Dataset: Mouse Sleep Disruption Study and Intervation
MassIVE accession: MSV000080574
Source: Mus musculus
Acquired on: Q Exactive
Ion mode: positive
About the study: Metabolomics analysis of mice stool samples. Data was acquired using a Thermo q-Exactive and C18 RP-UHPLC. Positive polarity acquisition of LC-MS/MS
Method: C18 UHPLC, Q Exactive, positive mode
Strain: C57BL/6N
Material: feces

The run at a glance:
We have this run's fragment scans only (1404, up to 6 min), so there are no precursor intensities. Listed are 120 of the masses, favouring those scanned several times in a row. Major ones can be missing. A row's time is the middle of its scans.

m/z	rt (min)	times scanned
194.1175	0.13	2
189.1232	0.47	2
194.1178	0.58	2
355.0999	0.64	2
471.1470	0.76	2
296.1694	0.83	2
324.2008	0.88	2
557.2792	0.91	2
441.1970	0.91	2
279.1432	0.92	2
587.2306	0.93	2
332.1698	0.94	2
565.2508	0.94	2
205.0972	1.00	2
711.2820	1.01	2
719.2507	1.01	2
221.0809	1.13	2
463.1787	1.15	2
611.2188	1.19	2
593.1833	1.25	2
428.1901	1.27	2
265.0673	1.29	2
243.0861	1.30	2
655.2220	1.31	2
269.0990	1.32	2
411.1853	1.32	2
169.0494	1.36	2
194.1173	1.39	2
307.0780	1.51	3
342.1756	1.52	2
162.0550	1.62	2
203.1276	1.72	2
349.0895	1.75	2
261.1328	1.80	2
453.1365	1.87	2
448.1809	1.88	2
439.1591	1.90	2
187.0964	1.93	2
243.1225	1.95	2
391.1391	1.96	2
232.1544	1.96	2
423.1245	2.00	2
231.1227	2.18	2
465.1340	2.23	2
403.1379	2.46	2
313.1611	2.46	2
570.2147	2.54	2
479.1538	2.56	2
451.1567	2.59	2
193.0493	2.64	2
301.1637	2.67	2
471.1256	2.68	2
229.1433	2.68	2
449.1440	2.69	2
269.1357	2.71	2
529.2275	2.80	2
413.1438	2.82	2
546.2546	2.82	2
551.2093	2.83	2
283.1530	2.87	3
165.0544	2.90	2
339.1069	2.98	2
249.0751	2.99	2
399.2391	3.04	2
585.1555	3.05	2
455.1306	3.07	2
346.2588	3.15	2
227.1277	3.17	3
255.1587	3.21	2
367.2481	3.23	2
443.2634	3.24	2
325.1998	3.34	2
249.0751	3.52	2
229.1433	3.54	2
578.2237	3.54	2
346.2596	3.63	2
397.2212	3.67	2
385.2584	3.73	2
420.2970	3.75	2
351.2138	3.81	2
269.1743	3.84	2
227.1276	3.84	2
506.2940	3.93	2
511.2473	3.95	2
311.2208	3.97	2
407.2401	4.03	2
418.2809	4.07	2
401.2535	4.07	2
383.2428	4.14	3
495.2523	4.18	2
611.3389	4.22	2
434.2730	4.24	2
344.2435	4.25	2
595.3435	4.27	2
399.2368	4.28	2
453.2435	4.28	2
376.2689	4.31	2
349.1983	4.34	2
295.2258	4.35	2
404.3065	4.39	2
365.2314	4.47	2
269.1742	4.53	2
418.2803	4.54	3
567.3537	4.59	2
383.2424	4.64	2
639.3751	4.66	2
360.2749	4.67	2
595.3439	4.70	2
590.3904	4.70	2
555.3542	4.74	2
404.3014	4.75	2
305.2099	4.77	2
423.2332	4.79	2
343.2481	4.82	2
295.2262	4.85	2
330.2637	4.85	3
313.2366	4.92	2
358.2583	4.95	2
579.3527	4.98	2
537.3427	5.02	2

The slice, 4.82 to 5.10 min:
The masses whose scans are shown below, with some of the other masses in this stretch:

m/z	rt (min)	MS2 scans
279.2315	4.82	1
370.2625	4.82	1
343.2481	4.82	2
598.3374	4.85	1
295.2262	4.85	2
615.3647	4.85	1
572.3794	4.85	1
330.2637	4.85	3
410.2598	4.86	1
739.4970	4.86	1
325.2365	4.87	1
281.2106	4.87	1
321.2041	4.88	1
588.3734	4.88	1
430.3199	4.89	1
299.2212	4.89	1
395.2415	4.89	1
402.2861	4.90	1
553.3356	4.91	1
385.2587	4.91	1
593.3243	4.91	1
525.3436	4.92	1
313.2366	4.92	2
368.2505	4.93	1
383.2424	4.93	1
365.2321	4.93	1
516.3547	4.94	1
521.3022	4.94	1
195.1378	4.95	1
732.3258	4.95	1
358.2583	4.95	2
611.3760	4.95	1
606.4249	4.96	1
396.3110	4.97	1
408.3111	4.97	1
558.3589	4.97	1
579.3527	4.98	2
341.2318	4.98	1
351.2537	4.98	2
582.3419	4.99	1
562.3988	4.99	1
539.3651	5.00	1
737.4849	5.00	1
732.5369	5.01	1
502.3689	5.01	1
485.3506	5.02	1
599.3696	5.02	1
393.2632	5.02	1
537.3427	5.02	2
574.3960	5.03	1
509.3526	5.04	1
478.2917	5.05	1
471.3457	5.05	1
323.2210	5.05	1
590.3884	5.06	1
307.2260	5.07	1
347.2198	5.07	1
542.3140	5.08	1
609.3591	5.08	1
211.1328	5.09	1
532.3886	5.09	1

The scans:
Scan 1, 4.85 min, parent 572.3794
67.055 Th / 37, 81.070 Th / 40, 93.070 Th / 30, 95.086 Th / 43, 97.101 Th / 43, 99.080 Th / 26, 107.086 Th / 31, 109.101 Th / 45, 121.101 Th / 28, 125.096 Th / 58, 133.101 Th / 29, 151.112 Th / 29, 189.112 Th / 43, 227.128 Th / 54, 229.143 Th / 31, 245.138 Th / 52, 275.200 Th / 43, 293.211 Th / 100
C30H54NO9+; most likely C30H50O9 as [M+NH4]+. No structure assigned.
Annotated peaks:
  293.211 = C18H29O3+
  275.200 = C18H27O2+
  245.138 = C12H21O5+
  229.143 = C12H21O4+
  227.128 = C12H19O4+
  189.112 = C9H17O4+
  151.112 = C10H15O+
  133.101 = C10H13+
  125.096 = C8H13O+
  121.101 = C9H13+
  109.101 = C8H13+
  107.086 = C8H11+
  99.080 = C6H11O+
  97.101 = C7H13+
  95.086 = C7H11+
  93.070 = C7H9+
  81.070 = C6H9+
  67.055 = C5H7+

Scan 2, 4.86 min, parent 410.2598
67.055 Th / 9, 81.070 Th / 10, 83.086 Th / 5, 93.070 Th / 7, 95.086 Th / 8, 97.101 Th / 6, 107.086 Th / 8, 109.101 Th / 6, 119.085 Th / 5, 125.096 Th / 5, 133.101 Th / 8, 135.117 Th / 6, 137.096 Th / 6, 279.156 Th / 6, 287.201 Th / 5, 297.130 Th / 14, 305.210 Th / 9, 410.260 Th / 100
Small ions: 137.096 C9H13O+, 135.117 C10H15+, 133.101 C10H13+, 125.096 C8H13O+, 119.085 C9H11+, 109.101 C8H13+, 107.086 C8H11+, 97.101 C7H13+, 95.086 C7H11+, 93.070 C7H9+, 83.086 C6H11+, 81.070 C6H9+, 67.055 C5H7+.

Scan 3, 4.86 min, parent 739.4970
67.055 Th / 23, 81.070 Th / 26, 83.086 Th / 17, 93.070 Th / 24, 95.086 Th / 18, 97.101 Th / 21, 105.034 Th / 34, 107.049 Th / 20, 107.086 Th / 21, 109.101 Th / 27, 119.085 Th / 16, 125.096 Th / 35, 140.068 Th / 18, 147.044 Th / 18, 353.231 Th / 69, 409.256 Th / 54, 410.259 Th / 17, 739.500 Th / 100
Small ions: 119.085 C9H11+, 109.101 C8H13+, 107.086 C8H11+, 97.101 C7H13+, 95.086 C7H11+, 93.070 C7H9+, 83.086 C6H11+, 81.070 C6H9+, 67.055 C5H7+.

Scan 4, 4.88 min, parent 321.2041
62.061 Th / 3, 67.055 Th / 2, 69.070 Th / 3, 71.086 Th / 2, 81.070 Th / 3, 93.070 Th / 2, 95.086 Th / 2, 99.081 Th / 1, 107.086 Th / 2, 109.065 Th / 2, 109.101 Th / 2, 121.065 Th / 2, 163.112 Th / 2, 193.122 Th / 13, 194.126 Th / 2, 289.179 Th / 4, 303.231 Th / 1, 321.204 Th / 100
Precursor loses CH4O to 289.179. Small ions: 121.065 C8H9O+, 109.101 C8H13+, 109.065 C7H9O+, 107.086 C8H11+, 99.081 C6H11O+, 95.086 C7H11+, 93.070 C7H9+, 81.070 C6H9+, 71.086 C5H11+, 69.070 C5H9+, 67.055 C5H7+, 62.061 C2H8NO+.

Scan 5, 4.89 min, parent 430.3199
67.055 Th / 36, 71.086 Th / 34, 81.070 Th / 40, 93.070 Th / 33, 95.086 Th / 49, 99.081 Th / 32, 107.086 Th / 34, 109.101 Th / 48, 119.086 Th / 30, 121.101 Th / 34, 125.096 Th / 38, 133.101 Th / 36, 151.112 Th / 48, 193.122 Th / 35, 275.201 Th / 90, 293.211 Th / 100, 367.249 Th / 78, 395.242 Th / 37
Small ions: 151.112 C10H15O+, 133.101 C10H13+, 121.101 C9H13+, 119.086 C9H11+, 109.101 C8H13+, 107.086 C8H11+, 99.081 C6H11O+, 95.086 C7H11+, 93.070 C7H9+, 81.070 C6H9+, 71.086 C5H11+, 67.055 C5H7+.

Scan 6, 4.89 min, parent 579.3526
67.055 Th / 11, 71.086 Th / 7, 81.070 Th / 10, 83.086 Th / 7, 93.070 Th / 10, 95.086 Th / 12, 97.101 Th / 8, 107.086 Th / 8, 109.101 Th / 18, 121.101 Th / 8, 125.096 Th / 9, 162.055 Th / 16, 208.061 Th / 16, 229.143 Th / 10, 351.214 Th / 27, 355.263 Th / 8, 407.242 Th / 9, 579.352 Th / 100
Small ions: 121.101 C9H13+, 109.101 C8H13+, 107.086 C8H11+, 97.101 C7H13+, 95.086 C7H11+, 93.070 C7H9+, 83.086 C6H11+, 81.070 C6H9+, 71.086 C5H11+, 67.055 C5H7+.

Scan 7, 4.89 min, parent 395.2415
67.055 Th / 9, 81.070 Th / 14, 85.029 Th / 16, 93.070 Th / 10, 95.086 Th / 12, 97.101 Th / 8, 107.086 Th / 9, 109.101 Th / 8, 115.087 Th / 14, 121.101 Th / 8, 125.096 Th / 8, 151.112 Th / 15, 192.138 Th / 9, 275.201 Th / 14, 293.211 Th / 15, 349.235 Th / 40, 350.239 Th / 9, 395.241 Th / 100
Precursor loses CH2O2 to 349.235. Small ions: 151.112 C10H15O+, 125.096 C8H13O+, 121.101 C9H13+, 115.087 C5H11N2O+, 109.101 C8H13+, 107.086 C8H11+, 97.101 C7H13+, 95.086 C7H11+, 93.070 C7H9+, 85.029 C4H5O2+, 81.070 C6H9+, 67.055 C5H7+.

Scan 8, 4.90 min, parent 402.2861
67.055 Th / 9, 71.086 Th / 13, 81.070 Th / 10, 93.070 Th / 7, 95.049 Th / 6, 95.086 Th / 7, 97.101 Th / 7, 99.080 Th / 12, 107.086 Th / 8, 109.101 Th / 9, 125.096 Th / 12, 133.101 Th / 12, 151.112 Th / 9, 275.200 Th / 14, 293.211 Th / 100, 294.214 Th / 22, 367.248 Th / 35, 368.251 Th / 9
Tentatively the lipid MG 18:3;O2 (C21H36O6, [M+NH4]+).
Annotated peaks:
  367.248 = C21H35O5+ (H2O + NH3 lost)
  293.211 = C18H29O3+
  275.200 = C18H27O2+
  151.112 = C10H15O+
  133.101 = C10H13+
  125.096 = C8H13O+
  109.101 = C8H13+
  107.086 = C8H11+
  99.080 = C6H11O+
  97.101 = C7H13+
  95.086 = C7H11+
  95.049 = C6H7O+
  93.070 = C7H9+
  81.070 = C6H9+
  71.086 = C5H11+
  67.055 = C5H7+

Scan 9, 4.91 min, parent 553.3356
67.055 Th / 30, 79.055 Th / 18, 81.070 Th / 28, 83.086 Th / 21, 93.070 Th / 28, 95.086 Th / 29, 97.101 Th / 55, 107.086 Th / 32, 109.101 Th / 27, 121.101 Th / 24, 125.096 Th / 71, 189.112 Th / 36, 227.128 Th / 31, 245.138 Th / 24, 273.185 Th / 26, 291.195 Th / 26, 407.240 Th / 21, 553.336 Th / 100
Ranked ion formulas (unconfirmed): C30H49O9+ 0.56. If C30H49O9+: fragment formulas: 291.195 C18H27O3+, 273.185 C18H25O2+, 245.138 C12H21O5+, 227.128 C12H19O4+, 189.112 C9H17O4+, 125.096 C8H13O+, 121.101 C9H13+, 109.101 C8H13+, 107.086 C8H11+, 97.101 C7H13+, 95.086 C7H11+, 93.070 C7H9+, 83.086 C6H11+, 81.070 C6H9+, 79.055 C6H7+, 67.055 C5H7+.

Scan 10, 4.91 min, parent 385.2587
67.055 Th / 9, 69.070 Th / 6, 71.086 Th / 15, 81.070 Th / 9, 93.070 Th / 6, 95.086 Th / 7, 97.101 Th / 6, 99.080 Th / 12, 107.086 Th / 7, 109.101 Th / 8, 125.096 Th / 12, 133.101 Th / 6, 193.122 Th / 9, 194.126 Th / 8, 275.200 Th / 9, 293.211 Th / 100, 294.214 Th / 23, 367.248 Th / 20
Elutes with scan 8, and together they fit one molecule, C21H36O6, as [M+NH4]+ there and [M+H]+ here. Tentatively the lipid MG 18:3;O2 (C21H36O6, [M+H]+).
Annotated peaks:
  367.248 = C21H35O5+ (H2O lost)
  293.211 = C18H29O3+ (C3H8O3 lost)
  275.200 = C18H27O2+
  193.122 = C12H17O2+
  133.101 = C10H13+
  125.096 = C8H13O+
  109.101 = C8H13+
  107.086 = C8H11+
  99.080 = C6H11O+
  97.101 = C7H13+
  95.086 = C7H11+
  93.070 = C7H9+
  81.070 = C6H9+
  71.086 = C5H11+
  69.070 = C5H9+
  67.055 = C5H7+

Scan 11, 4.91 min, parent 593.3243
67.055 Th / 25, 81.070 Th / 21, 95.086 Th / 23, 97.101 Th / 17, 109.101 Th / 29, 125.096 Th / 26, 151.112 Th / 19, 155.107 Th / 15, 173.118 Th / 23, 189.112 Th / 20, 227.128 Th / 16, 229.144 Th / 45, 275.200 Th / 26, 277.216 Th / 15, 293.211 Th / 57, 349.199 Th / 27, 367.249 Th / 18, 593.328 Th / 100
Small ions: 173.118 C9H17O3+, 151.112 C10H15O+, 125.096 C8H13O+, 109.101 C8H13+, 97.101 C7H13+, 95.086 C7H11+, 81.070 C6H9+, 67.055 C5H7+. Ranked ion formulas (unconfirmed): C32H50O8P+ 0.35; C39H45O5+ 0.21.

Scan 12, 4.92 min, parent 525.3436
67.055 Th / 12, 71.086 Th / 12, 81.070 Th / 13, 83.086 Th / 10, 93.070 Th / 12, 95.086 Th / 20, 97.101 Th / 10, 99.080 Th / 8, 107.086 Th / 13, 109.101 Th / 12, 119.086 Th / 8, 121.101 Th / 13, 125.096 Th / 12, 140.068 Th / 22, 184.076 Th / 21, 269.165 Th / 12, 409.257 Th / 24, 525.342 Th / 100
Small ions: 125.096 C8H13O+, 121.101 C9H13+, 119.086 C9H11+, 109.101 C8H13+, 107.086 C8H11+, 97.101 C7H13+, 95.086 C7H11+, 93.070 C7H9+, 83.086 C6H11+, 81.070 C6H9+, 71.086 C5H11+, 67.055 C5H7+.

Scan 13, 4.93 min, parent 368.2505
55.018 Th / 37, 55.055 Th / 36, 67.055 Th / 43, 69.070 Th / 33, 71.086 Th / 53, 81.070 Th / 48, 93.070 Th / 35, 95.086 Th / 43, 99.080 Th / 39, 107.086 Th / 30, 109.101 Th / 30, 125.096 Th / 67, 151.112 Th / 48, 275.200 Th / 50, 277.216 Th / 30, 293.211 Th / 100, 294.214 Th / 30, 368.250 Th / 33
Small ions: 151.112 C10H15O+, 109.101 C8H13+, 107.086 C8H11+, 95.086 C7H11+, 93.070 C7H9+, 81.070 C6H9+, 71.086 C5H11+, 69.070 C5H9+, 67.055 C5H7+, 55.055 C4H7+, 55.018 C3H3O+.

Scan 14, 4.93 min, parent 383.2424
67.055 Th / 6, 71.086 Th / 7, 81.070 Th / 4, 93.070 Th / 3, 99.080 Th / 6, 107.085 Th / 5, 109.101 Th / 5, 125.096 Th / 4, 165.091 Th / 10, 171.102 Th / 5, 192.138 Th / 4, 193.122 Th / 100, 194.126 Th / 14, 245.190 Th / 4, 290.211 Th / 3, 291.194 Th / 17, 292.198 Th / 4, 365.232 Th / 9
C21H35O6+; most likely C21H34O6 as [M+H]+. No structure assigned.
Annotated peaks:
  365.232 = C21H33O5+ (H2O lost)
  291.194 = C18H27O3+ (C3H8O3 lost)
  193.122 = C12H17O2+
  171.102 = C9H15O3+
  165.091 = C10H13O2+
  109.101 = C8H13+
  107.085 = C8H11+
  99.080 = C6H11O+
  71.086 = C5H11+
  67.055 = C5H7+

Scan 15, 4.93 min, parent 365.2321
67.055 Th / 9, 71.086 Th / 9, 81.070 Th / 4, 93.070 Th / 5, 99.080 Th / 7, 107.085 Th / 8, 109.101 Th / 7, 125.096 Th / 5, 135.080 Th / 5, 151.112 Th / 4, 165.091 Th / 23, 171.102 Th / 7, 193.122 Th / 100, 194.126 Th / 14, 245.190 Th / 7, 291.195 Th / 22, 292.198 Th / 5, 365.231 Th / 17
Comes out with scan 14, and together they fit one molecule, C21H34O6, as [M+H]+ there and [M+H-H2O]+ here. So this ion is probably C21H33O5+.
Annotated peaks:
  365.231 = C21H33O5+ (precursor)
  291.195 = C18H27O3+ (C3H6O2 lost)
  245.190 = C17H25O+
  193.122 = C12H17O2+
  171.102 = C9H15O3+
  165.091 = C10H13O2+
  151.112 = C10H15O+
  135.080 = C9H11O+
  125.096 = C8H13O+
  109.101 = C8H13+
  107.085 = C8H11+
  99.080 = C6H11O+
  93.070 = C7H9+
  81.070 = C6H9+
  71.086 = C5H11+
  67.055 = C5H7+

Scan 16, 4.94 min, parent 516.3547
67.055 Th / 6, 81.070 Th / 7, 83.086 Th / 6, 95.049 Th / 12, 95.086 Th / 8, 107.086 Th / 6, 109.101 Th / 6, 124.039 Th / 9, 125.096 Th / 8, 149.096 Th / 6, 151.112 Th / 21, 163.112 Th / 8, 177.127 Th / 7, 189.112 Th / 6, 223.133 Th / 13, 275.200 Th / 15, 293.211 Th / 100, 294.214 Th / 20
Tentative composition C27H50NO8+.
Annotated peaks:
  293.211 = C18H29O3+
  275.200 = C18H27O2+
  223.133 = C13H19O3+
  189.112 = C9H17O4+
  177.127 = C12H17O+
  163.112 = C11H15O+
  151.112 = C10H15O+
  149.096 = C10H13O+
  125.096 = C8H13O+
  109.101 = C8H13+
  107.086 = C8H11+
  95.086 = C7H11+
  95.049 = C6H7O+
  83.086 = C6H11+
  81.070 = C6H9+
  67.055 = C5H7+

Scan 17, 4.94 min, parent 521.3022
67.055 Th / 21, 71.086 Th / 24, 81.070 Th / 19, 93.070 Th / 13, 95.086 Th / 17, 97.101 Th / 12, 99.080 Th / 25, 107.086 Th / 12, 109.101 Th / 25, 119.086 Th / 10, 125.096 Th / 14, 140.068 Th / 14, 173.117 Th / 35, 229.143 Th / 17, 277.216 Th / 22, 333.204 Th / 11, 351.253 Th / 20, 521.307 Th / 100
Small ions: 173.117 C9H17O3+, 119.086 C9H11+, 109.101 C8H13+, 107.086 C8H11+, 97.101 C7H13+, 95.086 C7H11+, 93.070 C7H9+, 81.070 C6H9+, 71.086 C5H11+, 67.055 C5H7+.

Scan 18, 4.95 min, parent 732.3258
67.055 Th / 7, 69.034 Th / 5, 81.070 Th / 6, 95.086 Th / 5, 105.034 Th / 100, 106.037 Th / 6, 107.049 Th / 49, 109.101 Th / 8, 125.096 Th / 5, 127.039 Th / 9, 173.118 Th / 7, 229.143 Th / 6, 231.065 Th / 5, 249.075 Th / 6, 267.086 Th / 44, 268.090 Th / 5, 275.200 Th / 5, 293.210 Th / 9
Small ions: 173.118 C9H17O3+, 109.101 C8H13+, 95.086 C7H11+, 81.070 C6H9+, 67.055 C5H7+.

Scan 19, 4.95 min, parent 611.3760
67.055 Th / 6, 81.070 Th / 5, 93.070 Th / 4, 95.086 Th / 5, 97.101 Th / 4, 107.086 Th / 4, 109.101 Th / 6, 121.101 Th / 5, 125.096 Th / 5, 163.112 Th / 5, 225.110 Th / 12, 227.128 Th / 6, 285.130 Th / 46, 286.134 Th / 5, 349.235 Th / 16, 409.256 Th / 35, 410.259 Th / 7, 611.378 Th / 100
Small ions: 121.101 C9H13+, 109.101 C8H13+, 107.086 C8H11+, 97.101 C7H13+, 95.086 C7H11+, 93.070 C7H9+, 81.070 C6H9+, 67.055 C5H7+. Ranked ion formulas (unconfirmed): C31H56NaO10+ 0.09.

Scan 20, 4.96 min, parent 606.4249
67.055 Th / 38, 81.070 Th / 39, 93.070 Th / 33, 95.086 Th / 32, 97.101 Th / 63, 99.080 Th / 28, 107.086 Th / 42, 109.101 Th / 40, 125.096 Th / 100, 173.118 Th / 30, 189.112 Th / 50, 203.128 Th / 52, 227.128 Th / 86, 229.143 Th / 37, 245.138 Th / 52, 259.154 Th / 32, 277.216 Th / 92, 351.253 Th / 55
Small ions: 173.118 C9H17O3+, 109.101 C8H13+, 107.086 C8H11+, 97.101 C7H13+, 95.086 C7H11+, 93.070 C7H9+, 81.070 C6H9+, 67.055 C5H7+.

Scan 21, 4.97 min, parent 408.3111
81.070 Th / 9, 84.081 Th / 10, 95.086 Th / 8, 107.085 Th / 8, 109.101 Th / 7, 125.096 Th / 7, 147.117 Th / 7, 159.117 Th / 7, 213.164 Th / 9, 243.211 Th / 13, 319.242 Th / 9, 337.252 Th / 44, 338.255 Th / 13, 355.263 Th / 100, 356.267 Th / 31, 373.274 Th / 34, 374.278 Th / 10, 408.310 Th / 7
Tentatively 7alpha-hydroxy-3-oxo-5beta-cholan-24-oate, CC(CCC(=O)O)C1CCC2C3C(O)CC4CC(=O)CCC4(C)C3CCC12C or a related isomer (C24H38O4, [M+NH4]+).
Annotated peaks:
  408.310 = C24H42NO4+ (precursor)
  373.274 = C24H37O3+ (H2O + NH3 lost)
  355.263 = C24H35O2+ (2 H2O + NH3 lost)
  337.252 = C24H33O+
  319.242 = C24H31+
  243.211 = C18H27+
  213.164 = C16H21+
  159.117 = C12H15+
  147.117 = C11H15+
  125.096 = C8H13O+
  109.101 = C8H13+
  107.085 = C8H11+
  95.086 = C7H11+
  81.070 = C6H9+

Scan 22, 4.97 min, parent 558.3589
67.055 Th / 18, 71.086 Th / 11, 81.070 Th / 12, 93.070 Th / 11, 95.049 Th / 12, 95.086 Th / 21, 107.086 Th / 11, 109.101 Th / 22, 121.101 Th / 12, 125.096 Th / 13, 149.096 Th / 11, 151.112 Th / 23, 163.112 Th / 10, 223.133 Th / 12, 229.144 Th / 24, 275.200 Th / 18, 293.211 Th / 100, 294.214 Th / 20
Small ions: 163.112 C11H15O+, 151.112 C10H15O+, 149.096 C10H13O+, 121.101 C9H13+, 109.101 C8H13+, 107.086 C8H11+, 95.086 C7H11+, 93.070 C7H9+, 81.070 C6H9+, 71.086 C5H11+, 67.055 C5H7+. Ranked ion formulas (unconfirmed): C36H48NO4+ 0.18.

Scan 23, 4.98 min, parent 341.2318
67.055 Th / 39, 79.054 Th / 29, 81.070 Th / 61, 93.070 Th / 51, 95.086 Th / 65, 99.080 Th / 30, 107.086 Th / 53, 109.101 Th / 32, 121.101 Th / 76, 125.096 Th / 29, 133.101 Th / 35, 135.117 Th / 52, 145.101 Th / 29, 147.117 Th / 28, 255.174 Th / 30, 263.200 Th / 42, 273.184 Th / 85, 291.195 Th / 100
C19H33O5+; most likely C19H32O5 as [M+H]+. No structure assigned.
Annotated peaks:
  291.195 = C18H27O3+
  273.184 = C18H25O2+
  263.200 = C17H27O2+ (C2H6O3 lost)
  255.174 = C18H23O+
  147.117 = C11H15+
  145.101 = C11H13+
  135.117 = C10H15+
  133.101 = C10H13+
  125.096 = C8H13O+
  121.101 = C9H13+
  109.101 = C8H13+
  107.086 = C8H11+
  99.080 = C6H11O+
  95.086 = C7H11+
  93.070 = C7H9+
  81.070 = C6H9+
  79.054 = C6H7+
  67.055 = C5H7+

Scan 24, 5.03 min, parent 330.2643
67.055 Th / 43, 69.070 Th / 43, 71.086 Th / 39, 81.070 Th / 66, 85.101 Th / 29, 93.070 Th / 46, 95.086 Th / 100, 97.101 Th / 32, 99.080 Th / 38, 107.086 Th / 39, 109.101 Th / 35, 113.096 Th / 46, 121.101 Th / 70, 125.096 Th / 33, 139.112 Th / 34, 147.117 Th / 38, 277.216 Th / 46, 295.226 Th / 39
Tentatively CCCCCC1OC1CC1OC1CCCCCCCC(=O)O or a related isomer (C18H32O4, [M+NH4]+).
Annotated peaks:
  295.226 = C18H31O3+ (H2O + NH3 lost)
  277.216 = C18H29O2+ (2 H2O + NH3 lost)
  147.117 = C11H15+
  139.112 = C9H15O+
  125.096 = C8H13O+
  121.101 = C9H13+
  113.096 = C7H13O+
  109.101 = C8H13+
  107.086 = C8H11+
  99.080 = C6H11O+
  97.101 = C7H13+
  95.086 = C7H11+
  93.070 = C7H9+
  85.101 = C6H13+
  81.070 = C6H9+
  71.086 = C5H11+
  69.070 = C5H9+
  67.055 = C5H7+
Structure candidates for C18H32O4 [M+NH4]+, most likely first:
  CCCCCC1OC1CC1OC1CCCCCCCC(=O)O, p=41%
  something else, p=59%

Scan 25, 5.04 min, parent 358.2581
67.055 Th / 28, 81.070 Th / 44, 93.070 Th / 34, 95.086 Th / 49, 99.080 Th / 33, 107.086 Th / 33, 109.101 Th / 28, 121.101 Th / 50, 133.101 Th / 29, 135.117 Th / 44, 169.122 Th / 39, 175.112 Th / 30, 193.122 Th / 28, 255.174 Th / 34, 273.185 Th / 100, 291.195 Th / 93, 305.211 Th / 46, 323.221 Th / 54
Elutes with scan 23, and together they fit one molecule, C19H32O5, as [M+H]+ there and [M+NH4]+ here. The ion is then C19H36NO5+.
Annotated peaks:
  323.221 = C19H31O4+ (H2O + NH3 lost)
  305.211 = C19H29O3+ (2 H2O + NH3 lost)
  291.195 = C18H27O3+
  273.185 = C18H25O2+
  255.174 = C18H23O+
  193.122 = C12H17O2+
  175.112 = C12H15O+
  169.122 = C10H17O2+
  135.117 = C10H15+
  133.101 = C10H13+
  121.101 = C9H13+
  109.101 = C8H13+
  107.086 = C8H11+
  99.080 = C6H11O+
  95.086 = C7H11+
  93.070 = C7H9+
  81.070 = C6H9+
  67.055 = C5H7+

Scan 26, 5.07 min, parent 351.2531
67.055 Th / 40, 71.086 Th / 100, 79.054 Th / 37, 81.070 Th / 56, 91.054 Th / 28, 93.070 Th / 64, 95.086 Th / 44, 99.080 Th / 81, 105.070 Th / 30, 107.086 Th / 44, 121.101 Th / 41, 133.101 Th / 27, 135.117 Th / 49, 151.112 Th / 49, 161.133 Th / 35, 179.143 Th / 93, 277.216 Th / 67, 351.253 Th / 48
Ion formula C21H35O4+; adduct and structure open.
Annotated peaks:
  351.253 = C21H35O4+ (precursor)
  277.216 = C18H29O2+ (C3H6O2 lost)
  179.143 = C12H19O+
  161.133 = C12H17+
  151.112 = C10H15O+
  135.117 = C10H15+
  133.101 = C10H13+
  121.101 = C9H13+
  107.086 = C8H11+
  105.070 = C8H9+
  99.080 = C6H11O+
  95.086 = C7H11+
  93.070 = C7H9+
  91.054 = C7H7+
  81.070 = C6H9+
  79.054 = C6H7+
  71.086 = C5H11+
  67.055 = C5H7+

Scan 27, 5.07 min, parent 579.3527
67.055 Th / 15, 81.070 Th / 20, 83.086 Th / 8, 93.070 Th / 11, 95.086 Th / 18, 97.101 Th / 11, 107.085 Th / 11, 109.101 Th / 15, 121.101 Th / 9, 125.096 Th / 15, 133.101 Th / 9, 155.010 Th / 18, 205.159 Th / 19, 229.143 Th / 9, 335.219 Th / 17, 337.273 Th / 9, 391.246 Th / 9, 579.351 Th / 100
Tentative composition C32H51O9+.
Annotated peaks:
  579.351 = C32H51O9+ (precursor)
  391.246 = C23H35O5+
  337.273 = C21H37O3+
  229.143 = C12H21O4+
  205.159 = C14H21O+
  133.101 = C10H13+
  125.096 = C8H13O+
  121.101 = C9H13+
  109.101 = C8H13+
  107.085 = C8H11+
  97.101 = C7H13+
  95.086 = C7H11+
  93.070 = C7H9+
  83.086 = C6H11+
  81.070 = C6H9+
  67.055 = C5H7+

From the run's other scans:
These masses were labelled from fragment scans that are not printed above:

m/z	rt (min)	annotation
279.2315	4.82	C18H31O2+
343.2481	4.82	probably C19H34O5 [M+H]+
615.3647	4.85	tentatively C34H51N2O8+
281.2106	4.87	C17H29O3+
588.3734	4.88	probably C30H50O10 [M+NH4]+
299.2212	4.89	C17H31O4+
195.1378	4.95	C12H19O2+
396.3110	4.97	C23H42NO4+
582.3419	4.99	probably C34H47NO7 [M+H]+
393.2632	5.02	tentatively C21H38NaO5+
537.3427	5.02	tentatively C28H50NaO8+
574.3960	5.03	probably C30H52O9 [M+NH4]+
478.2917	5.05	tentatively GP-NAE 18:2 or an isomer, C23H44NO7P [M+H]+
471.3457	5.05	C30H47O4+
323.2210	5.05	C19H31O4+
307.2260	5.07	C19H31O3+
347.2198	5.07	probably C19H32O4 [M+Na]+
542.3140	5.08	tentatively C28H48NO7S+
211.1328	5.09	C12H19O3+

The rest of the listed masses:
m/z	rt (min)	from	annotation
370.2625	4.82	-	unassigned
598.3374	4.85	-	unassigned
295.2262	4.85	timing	probably [M+H-H2O]+ of the molecule that gives 330.2637 (tentatively CCCCCC1OC1CC1OC1CCCCCCCC(=O)O or an isomer)
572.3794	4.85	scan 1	probably C30H50O9 [M+NH4]+
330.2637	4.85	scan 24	tentatively CCCCCC1OC1CC1OC1CCCCCCCC(=O)O or an isomer, C18H32O4 [M+NH4]+
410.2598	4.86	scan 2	unassigned
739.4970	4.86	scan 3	unassigned
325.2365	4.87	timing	probably [M+H-H2O]+ of the molecule that gives 343.2481 (C19H34O5)
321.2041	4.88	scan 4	unassigned
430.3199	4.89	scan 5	unassigned
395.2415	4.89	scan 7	unassigned
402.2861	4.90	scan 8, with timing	probably [M+NH4]+ of the molecule that gives 385.2587 (tentatively MG 18:3;O2)
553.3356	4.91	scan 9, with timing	probably [M+H-H2O]+ of the molecule that gives 588.3734 (C30H50O10)
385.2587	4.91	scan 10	tentatively MG 18:3;O2, C21H36O6 [M+H]+
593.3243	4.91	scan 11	unassigned
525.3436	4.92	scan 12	unassigned
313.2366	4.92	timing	probably [M+H]+ of the molecule that gives 330.2637 (tentatively CCCCCC1OC1CC1OC1CCCCCCCC(=O)O or an isomer)
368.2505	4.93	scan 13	unassigned
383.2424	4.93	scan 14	probably C21H34O6 [M+H]+
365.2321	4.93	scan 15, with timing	probably [M+H-H2O]+ of the molecule that gives 383.2424 (C21H34O6)
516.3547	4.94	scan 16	tentatively C27H50NO8+
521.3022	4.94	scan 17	unassigned
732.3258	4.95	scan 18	unassigned
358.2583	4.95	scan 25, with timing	probably [M+NH4]+ of the molecule that gives 341.2318 (C19H32O5)
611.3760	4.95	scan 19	unassigned
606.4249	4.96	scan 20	unassigned
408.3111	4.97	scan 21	tentatively 7alpha-hydroxy-3-oxo-5beta-cholan-24-oate or an isomer, C24H38O4 [M+NH4]+
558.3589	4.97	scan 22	unassigned
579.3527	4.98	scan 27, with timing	tentatively C32H51O9+, though it may just be [M+Na]+ of the molecule that gives 574.3960 (C30H52O9)
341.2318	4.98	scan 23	probably C19H32O5 [M+H]+
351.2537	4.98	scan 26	C21H35O4+
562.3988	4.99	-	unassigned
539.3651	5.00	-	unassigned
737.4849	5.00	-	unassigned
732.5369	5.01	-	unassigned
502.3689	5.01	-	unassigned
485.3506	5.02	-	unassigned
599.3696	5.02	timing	probably [M+NH4]+ of the molecule that gives 582.3419 (C34H47NO7)
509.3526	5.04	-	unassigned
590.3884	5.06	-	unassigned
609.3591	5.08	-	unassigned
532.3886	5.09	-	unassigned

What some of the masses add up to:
- At 4.82 min, 2 masses probably come from one molecule, C19H34O5: 343.2481 [M+H]+ and 325.2365 [M+H-H2O]+.
- At 4.85 min, 3 masses probably come from one molecule, tentatively CCCCCC1OC1CC1OC1CCCCCCCC(=O)O or an isomer (C18H32O4): 330.2637 [M+NH4]+, 313.2366 [M+H]+ and 295.2262 [M+H-H2O]+.
- At 4.88 min, 2 masses probably come from one molecule, C30H50O10: 588.3734 [M+NH4]+ and 553.3356 [M+H-H2O]+.
- At 4.91 min, 2 masses probably come from one molecule, tentatively MG 18:3;O2 (C21H36O6): 385.2587 [M+H]+ and 402.2861 [M+NH4]+.
- At 4.93 min, 2 masses probably come from one molecule, C21H34O6: 383.2424 [M+H]+ and 365.2321 [M+H-H2O]+.
- At 4.98 min, 2 masses probably come from one molecule, C19H32O5: 341.2318 [M+H]+ and 358.2583 [M+NH4]+.
- At 4.99 min, 2 masses probably come from one molecule, C34H47NO7: 582.3419 [M+H]+ and 599.3696 [M+NH4]+.